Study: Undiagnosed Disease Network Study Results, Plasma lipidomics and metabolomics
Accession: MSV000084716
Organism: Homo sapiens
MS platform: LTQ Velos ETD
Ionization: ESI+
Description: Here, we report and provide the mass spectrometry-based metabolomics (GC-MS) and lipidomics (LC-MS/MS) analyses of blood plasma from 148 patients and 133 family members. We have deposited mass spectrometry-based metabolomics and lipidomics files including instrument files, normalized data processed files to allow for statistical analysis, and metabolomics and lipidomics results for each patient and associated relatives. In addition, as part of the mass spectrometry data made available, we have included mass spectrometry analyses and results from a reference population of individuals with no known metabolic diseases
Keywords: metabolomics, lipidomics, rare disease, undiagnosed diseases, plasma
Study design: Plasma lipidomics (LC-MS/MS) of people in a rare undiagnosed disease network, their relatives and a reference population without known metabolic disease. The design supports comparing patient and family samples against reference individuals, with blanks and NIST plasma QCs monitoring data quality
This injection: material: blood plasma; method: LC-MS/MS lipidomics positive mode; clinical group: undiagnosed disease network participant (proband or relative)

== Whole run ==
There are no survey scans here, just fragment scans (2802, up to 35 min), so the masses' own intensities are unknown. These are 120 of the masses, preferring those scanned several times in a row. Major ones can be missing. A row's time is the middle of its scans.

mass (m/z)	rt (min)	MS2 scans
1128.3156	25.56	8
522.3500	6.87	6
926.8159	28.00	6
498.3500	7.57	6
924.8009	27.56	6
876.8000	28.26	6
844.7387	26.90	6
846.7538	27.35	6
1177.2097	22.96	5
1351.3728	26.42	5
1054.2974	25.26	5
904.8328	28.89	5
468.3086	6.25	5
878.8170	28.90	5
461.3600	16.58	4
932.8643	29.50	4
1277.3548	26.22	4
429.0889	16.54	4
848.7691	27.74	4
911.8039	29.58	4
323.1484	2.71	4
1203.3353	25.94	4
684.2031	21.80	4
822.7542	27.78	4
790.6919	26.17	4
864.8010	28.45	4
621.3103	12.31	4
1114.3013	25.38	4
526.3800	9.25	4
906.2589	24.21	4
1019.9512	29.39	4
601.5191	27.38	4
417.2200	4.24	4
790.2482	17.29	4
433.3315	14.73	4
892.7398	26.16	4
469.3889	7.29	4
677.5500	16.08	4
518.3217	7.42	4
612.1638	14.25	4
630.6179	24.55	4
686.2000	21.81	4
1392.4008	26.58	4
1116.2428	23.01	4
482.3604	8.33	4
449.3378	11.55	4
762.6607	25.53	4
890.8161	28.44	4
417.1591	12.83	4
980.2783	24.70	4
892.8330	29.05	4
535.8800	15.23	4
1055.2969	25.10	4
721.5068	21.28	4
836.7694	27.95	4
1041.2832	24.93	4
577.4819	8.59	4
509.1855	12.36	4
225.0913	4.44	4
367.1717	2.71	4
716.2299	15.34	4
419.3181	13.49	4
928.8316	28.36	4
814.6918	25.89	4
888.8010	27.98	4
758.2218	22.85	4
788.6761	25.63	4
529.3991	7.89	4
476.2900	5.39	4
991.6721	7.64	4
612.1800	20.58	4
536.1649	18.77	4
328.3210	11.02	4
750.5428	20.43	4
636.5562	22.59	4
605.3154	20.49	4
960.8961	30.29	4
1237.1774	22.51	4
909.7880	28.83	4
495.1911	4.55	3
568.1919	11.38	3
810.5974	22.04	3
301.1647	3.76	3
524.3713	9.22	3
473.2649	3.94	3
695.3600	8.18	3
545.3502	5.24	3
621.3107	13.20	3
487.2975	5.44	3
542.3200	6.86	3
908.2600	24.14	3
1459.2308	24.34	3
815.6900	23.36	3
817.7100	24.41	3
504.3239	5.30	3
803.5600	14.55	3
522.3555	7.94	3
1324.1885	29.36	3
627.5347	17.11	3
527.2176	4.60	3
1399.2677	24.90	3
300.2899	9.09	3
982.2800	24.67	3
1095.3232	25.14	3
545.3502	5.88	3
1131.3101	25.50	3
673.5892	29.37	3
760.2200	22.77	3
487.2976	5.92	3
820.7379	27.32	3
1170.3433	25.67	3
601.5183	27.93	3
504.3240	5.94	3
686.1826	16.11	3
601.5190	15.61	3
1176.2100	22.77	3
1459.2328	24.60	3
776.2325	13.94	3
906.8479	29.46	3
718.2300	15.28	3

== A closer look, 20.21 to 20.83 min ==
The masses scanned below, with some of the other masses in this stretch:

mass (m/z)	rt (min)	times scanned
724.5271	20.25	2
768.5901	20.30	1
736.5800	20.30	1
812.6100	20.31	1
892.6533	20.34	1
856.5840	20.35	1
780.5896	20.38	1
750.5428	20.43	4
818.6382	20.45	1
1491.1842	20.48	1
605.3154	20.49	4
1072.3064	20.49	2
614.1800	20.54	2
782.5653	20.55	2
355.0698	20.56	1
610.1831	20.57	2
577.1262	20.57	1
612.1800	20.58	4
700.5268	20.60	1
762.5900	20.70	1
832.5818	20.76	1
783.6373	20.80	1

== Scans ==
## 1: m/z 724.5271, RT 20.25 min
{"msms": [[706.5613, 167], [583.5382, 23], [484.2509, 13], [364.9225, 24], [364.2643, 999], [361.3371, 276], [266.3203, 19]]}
Ion formula probably C41H75NO7P+. (p = 0.87). Likely class: Glycerophospholipids.
Peak formulas, by exact mass:
- m/z 364.2643 C25H34NO+

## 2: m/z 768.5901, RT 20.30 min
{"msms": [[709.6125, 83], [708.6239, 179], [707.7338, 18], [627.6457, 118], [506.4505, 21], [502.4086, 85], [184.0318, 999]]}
Ion formula probably C44H83NO7P+. (p = 0.86)

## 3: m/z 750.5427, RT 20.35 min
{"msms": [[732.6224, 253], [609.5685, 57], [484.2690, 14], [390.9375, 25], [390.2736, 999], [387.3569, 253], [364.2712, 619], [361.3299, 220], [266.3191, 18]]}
Ion formula probably C43H77NO7P+. This scan alone may not settle the call.

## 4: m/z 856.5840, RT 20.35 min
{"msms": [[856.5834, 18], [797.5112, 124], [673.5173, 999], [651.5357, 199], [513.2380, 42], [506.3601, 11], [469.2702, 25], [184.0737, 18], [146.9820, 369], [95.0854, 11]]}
Tentatively the lipid PC 40:6 (C48H84NO8P, [M+Na]+). (p = 0.61).
Peak formulas, by exact mass:
- m/z 856.5834 C48H84NNaO8P+ precursor
- m/z 797.5112 C45H75NaO8P+ (C3H9N lost)
- m/z 651.5357 C43H71O4+
- m/z 513.2380 C27H39NaO6P+
- m/z 146.9820 C2H5NaO4P+

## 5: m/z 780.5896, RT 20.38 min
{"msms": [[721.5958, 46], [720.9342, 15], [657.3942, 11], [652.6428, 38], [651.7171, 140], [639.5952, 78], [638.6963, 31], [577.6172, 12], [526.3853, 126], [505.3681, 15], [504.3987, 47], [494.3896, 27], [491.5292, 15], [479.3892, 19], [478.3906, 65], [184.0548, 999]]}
Ion formula probably C45H83NO7P+. This scan alone may not settle the call. Much of the strong signal is not assigned to this ion.

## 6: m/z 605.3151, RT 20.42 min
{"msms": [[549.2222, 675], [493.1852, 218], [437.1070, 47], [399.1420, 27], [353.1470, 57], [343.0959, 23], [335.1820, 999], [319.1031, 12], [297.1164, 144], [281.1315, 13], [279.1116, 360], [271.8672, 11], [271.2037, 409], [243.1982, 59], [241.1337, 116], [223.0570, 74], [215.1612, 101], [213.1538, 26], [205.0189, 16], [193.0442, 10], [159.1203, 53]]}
Composition C33H51O6P2+; not identified further.

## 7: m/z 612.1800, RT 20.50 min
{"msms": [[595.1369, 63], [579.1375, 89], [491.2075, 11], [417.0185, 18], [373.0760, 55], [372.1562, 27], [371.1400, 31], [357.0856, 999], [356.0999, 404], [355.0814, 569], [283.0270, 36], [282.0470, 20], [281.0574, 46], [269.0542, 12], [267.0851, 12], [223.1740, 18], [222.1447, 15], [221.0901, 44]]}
Likely siloxane background ion. This scan alone may not settle the call. (p = 0.89)

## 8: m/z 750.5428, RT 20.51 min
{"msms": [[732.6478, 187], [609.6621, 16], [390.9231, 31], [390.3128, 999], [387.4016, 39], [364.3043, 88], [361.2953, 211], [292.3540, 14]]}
Tentatively the lipid PE 38:4 (C43H78NO8P, [M+H-H2O]+). (p = 0.57).
Peak formulas, by exact mass:
- m/z 390.3128 C21H45NO3P+

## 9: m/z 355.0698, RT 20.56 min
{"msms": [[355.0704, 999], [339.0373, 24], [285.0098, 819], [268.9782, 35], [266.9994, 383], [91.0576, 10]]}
Likely siloxane background ion. (p = 0.95)

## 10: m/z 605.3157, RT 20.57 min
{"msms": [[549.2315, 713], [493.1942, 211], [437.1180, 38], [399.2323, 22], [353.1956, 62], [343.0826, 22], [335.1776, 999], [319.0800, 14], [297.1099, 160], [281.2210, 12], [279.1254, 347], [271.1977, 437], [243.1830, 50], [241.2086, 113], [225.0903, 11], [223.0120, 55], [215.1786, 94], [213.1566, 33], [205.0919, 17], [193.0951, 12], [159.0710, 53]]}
Composition C33H51O6P2+; not identified further. This scan alone may not settle the call.

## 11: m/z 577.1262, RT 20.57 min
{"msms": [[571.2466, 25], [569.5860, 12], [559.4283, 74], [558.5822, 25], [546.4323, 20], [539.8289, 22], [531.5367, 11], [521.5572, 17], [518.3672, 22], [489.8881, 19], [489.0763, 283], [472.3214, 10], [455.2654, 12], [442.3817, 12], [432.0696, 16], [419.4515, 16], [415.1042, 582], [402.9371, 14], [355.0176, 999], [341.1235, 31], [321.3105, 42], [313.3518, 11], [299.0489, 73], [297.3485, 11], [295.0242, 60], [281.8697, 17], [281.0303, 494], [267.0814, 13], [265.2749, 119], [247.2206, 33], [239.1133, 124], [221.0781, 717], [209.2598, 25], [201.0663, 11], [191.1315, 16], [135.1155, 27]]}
Likely siloxane background ion. This scan alone may not settle the call. (p = 0.93)

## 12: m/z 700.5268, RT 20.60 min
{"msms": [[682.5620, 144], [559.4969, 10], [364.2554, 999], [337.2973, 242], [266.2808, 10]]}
Composition C39H75NO7P+; not identified further. This scan alone may not settle the call.

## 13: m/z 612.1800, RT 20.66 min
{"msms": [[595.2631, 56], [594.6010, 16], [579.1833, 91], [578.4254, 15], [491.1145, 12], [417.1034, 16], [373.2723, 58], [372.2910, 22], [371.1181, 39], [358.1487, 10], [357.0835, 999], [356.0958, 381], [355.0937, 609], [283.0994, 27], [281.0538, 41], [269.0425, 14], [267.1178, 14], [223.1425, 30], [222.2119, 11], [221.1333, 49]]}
Likely siloxane background ion. This scan alone may not settle the call. (p = 0.93)

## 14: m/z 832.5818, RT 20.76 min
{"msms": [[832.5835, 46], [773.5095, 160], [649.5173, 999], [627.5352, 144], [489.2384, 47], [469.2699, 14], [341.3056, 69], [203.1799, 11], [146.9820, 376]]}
Tentatively the lipid PC 38:4 (C46H84NO8P, [M+Na]+). (p = 0.50).
Peak formulas, by exact mass:
- m/z 832.5835 C46H84NNaO8P+ precursor
- m/z 773.5095 C43H75NaO8P+ (C3H9N lost)
- m/z 627.5352 C41H71O4+
- m/z 489.2384 C25H39NaO6P+
- m/z 341.3056 C21H41O3+
- m/z 146.9820 C2H5NaO4P+

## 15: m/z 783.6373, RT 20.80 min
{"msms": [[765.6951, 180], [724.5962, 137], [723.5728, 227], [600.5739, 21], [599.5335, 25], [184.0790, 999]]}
Ion formula probably C45H88N2O6P+. This scan alone may not settle the call. Much of the strong signal is not assigned to this ion.

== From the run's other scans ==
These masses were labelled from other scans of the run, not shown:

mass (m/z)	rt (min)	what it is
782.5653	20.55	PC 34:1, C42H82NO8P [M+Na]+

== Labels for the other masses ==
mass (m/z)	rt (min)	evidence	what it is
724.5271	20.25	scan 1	tentatively C41H75NO7P+
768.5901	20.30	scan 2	tentatively C44H83NO7P+
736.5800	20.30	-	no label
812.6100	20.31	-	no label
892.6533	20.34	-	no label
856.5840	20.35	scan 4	tentatively PC 40:6, C48H84NO8P [M+Na]+
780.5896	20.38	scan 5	tentatively C45H83NO7P+ (the spectrum may be mixed)
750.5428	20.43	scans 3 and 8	tentatively PE 38:4, C43H78NO8P [M+H-H2O]+
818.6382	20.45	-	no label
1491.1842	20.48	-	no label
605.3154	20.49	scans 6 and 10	probably C33H51O6P2+
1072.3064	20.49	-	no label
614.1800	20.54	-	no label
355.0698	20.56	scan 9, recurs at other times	probably a siloxane background ion (perhaps background, or a peak's tail)
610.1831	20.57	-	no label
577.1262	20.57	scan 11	probably a siloxane background ion
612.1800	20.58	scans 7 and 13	probably a siloxane background ion
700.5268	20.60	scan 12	probably C39H75NO7P+
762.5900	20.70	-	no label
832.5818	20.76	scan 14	tentatively PC 38:4, C46H84NO8P [M+Na]+
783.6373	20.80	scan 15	tentatively C45H88N2O6P+ (the spectrum may be mixed)